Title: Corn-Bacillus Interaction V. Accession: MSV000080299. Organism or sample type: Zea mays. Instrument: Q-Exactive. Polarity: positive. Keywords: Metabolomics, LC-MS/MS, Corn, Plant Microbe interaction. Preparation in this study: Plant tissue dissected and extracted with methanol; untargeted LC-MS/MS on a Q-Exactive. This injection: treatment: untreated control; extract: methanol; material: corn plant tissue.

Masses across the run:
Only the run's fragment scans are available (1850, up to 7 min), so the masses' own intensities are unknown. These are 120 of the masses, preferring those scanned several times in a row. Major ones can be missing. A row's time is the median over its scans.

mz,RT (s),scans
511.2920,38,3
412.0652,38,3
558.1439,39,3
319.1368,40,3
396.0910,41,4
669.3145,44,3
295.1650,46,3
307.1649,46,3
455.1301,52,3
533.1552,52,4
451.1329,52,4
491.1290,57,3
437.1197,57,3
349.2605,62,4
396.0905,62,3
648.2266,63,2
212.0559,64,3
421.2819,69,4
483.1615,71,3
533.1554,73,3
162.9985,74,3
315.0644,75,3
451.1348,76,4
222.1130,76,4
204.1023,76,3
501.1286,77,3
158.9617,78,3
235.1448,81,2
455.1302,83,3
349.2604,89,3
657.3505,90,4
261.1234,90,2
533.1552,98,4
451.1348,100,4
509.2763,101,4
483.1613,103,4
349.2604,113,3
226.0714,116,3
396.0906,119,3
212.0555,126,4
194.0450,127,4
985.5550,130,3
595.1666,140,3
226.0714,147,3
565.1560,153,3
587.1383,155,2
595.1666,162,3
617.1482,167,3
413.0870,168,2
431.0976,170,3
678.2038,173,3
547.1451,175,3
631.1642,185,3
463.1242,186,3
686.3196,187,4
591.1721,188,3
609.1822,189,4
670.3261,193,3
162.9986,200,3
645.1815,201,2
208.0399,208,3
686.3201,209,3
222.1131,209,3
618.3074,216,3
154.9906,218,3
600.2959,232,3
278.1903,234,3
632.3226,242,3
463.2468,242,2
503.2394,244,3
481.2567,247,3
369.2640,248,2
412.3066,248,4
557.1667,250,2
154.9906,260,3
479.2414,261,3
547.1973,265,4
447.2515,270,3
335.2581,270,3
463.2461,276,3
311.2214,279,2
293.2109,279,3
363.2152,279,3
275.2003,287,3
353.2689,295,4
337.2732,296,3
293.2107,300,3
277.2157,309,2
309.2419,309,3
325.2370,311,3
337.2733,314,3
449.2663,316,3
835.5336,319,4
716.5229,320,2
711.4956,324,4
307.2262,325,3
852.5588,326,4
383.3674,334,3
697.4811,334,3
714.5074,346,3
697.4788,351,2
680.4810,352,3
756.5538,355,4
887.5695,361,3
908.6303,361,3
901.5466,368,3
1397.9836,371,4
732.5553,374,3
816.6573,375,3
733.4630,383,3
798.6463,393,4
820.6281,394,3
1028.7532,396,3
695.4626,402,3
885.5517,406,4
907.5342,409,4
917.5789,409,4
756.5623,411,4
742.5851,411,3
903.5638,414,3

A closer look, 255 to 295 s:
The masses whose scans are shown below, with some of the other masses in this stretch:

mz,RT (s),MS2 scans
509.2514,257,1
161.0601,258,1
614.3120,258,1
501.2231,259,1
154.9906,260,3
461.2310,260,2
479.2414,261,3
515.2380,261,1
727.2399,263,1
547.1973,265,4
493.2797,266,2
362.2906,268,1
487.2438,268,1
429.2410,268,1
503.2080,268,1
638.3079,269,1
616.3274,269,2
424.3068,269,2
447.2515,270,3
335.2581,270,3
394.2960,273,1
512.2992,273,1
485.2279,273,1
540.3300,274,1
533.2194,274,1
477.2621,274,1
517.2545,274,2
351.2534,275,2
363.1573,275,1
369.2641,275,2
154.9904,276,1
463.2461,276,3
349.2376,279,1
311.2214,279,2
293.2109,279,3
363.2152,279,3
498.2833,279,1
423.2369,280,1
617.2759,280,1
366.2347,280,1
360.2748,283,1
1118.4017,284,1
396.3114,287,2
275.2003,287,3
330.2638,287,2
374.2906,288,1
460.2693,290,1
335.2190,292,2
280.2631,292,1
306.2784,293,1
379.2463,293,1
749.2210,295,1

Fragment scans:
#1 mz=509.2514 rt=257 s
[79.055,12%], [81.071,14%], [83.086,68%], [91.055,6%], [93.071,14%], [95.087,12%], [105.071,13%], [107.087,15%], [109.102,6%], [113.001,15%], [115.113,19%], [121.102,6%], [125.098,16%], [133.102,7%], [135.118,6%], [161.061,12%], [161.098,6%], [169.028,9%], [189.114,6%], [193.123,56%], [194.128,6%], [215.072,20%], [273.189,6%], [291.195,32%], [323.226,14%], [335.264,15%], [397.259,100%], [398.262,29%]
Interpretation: Fragments with one fitting formula: 121.102 C9H13+, 109.102 C8H13+, 107.087 C8H11+, 93.071 C7H9+, 91.055 C7H7+, 83.086 C6H11+, 81.071 C6H9+, 79.055 C6H7+.

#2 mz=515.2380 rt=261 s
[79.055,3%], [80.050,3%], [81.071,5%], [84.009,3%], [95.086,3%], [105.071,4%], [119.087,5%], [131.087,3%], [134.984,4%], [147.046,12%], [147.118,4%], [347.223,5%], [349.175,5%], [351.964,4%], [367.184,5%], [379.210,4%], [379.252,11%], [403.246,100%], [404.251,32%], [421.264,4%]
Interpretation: Ion formula probably C23H41NaO9P+. Another ion of the same compound would help confirm this.

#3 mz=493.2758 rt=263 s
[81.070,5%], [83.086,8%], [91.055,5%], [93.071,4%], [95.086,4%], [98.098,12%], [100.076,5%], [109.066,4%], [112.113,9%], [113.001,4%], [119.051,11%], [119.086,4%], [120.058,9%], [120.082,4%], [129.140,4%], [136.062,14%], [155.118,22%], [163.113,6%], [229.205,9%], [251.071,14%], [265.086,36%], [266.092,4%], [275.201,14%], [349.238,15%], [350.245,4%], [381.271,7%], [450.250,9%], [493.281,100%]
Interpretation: Fragments with one fitting formula: 119.086 C9H11+, 109.066 C7H9O+, 100.076 C5H10NO+, 95.086 C7H11+, 93.071 C7H9+, 91.055 C7H7+, 83.086 C6H11+, 81.070 C6H9+.

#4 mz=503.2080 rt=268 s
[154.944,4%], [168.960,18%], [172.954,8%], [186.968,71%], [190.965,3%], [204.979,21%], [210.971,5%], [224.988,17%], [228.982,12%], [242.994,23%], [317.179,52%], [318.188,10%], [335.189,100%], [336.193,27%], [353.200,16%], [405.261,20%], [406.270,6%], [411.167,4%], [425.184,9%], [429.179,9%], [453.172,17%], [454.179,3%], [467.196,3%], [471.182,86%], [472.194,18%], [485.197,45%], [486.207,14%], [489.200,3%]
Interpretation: Mass differences fit H2O to 485.197, CH4O to 471.182.

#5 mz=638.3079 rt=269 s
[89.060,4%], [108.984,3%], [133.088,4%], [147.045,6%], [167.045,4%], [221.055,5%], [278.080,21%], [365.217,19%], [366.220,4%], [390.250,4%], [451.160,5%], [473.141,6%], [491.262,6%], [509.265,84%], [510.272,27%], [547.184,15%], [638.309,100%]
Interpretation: Mass differences fit C5H7NO3 to 509.265. Fragments with one fitting formula: 89.060 C4H9O2+.

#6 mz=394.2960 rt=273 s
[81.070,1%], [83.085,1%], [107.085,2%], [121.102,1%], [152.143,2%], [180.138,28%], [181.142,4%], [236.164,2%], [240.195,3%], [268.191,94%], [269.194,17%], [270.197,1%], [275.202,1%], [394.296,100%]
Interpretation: Ion formula probably C23H40NO4+. This scan alone may not settle the call.
Peaks:
  180.138 C11H18NO+
  268.191 C15H26NO3+
  394.296 precursor

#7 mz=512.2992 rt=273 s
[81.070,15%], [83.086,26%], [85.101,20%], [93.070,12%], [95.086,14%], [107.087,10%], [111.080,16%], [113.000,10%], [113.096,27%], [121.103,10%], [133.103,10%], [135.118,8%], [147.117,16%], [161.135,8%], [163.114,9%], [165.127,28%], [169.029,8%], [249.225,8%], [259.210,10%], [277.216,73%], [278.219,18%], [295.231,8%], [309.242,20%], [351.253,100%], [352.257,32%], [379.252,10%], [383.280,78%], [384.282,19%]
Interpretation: Fragments with one fitting formula: 147.117 C11H15+, 107.087 C8H11+, 95.086 C7H11+, 93.070 C7H9+, 85.101 C6H13+, 83.086 C6H11+, 81.070 C6H9+.

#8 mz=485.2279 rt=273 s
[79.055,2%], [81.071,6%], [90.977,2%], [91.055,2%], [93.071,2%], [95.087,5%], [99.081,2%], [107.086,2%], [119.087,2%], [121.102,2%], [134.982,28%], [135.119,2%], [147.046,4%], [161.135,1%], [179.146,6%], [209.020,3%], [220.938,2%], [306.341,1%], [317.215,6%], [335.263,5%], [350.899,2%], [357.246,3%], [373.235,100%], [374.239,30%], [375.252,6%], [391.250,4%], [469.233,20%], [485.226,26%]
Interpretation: Fragments with one fitting formula: 95.087 C7H11+, 81.071 C6H9+.

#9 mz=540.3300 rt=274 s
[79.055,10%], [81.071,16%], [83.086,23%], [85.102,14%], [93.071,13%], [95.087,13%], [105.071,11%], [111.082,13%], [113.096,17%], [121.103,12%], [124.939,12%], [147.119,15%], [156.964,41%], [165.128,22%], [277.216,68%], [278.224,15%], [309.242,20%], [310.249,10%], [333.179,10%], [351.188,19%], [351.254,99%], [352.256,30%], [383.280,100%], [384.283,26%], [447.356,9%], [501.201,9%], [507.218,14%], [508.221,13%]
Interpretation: Fragments with one fitting formula: 95.087 C7H11+, 93.071 C7H9+, 85.102 C6H13+, 83.086 C6H11+, 81.071 C6H9+, 79.055 C6H7+.

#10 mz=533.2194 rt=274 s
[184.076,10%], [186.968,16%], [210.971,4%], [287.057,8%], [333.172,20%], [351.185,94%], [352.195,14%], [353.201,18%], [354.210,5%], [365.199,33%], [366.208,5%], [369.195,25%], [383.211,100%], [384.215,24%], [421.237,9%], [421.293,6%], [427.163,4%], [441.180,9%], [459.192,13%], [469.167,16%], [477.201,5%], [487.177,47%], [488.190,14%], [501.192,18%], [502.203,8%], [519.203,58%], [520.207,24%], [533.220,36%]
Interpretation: Mass differences fit CH4O to 501.192, C2H6O to 487.177.

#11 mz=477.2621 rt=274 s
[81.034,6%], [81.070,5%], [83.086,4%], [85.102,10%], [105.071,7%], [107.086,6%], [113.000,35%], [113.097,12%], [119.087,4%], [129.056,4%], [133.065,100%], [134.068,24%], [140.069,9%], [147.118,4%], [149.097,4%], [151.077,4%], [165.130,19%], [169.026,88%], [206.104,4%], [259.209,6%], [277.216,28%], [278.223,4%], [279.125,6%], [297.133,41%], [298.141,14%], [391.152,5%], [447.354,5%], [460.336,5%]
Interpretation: Fragments with one fitting formula: 113.097 C7H13O+, 107.086 C8H11+, 105.071 C8H9+, 85.102 C6H13+, 81.034 C5H5O+.

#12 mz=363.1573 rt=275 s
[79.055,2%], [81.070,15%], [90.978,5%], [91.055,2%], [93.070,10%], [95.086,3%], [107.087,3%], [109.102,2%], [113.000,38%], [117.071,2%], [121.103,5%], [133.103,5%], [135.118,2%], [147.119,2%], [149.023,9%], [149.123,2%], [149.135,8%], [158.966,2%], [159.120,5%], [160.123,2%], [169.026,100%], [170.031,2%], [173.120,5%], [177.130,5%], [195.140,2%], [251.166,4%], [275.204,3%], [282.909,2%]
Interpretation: Fragments with one fitting formula: 93.070 C7H9+, 81.070 C6H9+.

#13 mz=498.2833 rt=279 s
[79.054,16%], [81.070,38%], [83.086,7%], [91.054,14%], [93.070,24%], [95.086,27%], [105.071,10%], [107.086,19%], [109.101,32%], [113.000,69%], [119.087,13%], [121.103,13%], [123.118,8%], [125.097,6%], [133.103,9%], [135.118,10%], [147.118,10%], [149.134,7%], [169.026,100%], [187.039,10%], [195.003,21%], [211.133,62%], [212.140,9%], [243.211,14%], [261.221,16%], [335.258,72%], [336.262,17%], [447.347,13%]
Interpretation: Formula candidates: C22H45NO9P+ 0.38. Fragments with one fitting formula: 125.097 C8H13O+, 109.101 C8H13+, 107.086 C8H11+, 105.071 C8H9+, 95.086 C7H11+, 93.070 C7H9+, 91.054 C7H7+, 83.086 C6H11+, 81.070 C6H9+, 79.054 C6H7+.

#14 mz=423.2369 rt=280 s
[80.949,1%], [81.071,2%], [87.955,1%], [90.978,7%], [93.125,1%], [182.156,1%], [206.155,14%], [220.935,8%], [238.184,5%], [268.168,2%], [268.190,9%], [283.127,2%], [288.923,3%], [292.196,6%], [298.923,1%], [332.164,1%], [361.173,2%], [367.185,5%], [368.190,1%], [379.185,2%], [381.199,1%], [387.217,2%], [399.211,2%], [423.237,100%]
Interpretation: Mass differences fit 2 H2O to 387.217. Fragments with one fitting formula: 81.071 C6H9+.

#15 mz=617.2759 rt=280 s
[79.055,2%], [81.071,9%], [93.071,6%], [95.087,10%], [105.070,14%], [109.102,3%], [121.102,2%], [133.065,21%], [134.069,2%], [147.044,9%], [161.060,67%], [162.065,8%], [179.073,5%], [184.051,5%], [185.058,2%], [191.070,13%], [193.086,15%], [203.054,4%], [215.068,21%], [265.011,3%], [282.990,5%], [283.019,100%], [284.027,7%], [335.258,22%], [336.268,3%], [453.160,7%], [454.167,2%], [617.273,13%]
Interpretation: Fragments with one fitting formula: 105.070 C8H9+, 95.087 C7H11+, 93.071 C7H9+, 81.071 C6H9+.

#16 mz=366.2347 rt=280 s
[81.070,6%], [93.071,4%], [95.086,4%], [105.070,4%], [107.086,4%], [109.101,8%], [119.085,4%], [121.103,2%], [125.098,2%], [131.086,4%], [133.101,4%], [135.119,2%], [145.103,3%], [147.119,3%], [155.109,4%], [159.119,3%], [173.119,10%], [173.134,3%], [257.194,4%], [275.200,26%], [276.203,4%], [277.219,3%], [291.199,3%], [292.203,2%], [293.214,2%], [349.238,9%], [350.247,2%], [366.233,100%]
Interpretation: Fragments with one fitting formula: 133.101 C10H13+, 131.086 C10H11+, 119.085 C9H11+, 109.101 C8H13+, 107.086 C8H11+, 105.070 C8H9+, 95.086 C7H11+, 93.071 C7H9+, 81.070 C6H9+.

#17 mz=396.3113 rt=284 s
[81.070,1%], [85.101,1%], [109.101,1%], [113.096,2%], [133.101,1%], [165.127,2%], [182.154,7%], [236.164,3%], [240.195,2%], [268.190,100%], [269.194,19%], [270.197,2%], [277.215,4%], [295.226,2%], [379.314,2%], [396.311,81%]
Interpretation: Formula candidates: C23H42NO4+ 0.78. Under C23H42NO4+: fragment formulas: 268.190 C15H26NO3+, 182.154 C11H20NO+.

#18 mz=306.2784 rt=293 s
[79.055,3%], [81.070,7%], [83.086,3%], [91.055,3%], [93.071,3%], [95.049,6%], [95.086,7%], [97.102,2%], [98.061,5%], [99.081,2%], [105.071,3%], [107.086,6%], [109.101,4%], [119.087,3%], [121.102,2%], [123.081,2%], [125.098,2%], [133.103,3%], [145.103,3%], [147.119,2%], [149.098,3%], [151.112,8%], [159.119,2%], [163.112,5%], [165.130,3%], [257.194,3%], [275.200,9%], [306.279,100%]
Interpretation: Composition C20H36NO+; not identified further. This scan alone may not settle the call.
Peaks:
  79.055 C6H7+
  81.070 C6H9+
  83.086 C6H11+
  91.055 C7H7+
  93.071 C7H9+
  95.049 C6H7O+
  95.086 C7H11+
  97.102 C7H13+
  98.061 C5H8NO+
  99.081 C6H11O+
  107.086 C8H11+
  109.101 C8H13+
  121.102 C9H13+
  123.081 C8H11O+
  151.112 C10H15O+
  163.112 C11H15O+
  306.279 precursor

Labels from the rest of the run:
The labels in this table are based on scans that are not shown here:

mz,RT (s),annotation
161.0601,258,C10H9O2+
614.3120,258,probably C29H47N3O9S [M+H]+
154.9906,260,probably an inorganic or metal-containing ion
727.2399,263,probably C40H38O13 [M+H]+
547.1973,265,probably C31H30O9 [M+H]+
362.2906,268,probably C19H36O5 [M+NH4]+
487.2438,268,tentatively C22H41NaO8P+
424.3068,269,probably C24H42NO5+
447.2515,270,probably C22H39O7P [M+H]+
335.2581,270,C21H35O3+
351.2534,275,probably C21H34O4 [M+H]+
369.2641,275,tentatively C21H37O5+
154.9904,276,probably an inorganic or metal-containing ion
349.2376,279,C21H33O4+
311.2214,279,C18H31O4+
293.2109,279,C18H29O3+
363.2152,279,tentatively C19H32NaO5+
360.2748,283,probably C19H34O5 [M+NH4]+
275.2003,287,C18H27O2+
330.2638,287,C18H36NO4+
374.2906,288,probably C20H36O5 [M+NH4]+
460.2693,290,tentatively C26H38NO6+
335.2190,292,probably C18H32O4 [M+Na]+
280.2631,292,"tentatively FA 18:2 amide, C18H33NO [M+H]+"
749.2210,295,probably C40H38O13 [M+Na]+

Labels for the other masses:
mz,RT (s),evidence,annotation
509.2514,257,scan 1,unknown
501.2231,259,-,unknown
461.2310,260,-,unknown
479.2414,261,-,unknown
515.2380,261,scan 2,tentatively C23H41NaO9P+
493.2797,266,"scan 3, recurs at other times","unknown (perhaps background, or a peak's tail)"
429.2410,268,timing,probably [M+H-H2O]+ of the molecule that gives 447.2515 (C22H39O7P)
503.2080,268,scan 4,unknown
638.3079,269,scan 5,unknown
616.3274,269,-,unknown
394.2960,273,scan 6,tentatively C23H40NO4+
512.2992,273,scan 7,unknown
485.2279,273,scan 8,unknown
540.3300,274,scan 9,unknown
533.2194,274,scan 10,unknown
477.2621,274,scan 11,unknown
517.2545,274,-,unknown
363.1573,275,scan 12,unknown
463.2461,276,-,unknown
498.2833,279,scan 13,unknown
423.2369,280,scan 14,unknown
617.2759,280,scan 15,unknown
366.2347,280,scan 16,unknown
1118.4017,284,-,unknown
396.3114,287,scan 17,unknown
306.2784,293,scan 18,probably C20H36NO+
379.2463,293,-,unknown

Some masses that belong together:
- At 270 s, 2 masses probably come from one molecule, C22H39O7P: 447.2515 [M+H]+ and 429.2410 [M+H-H2O]+.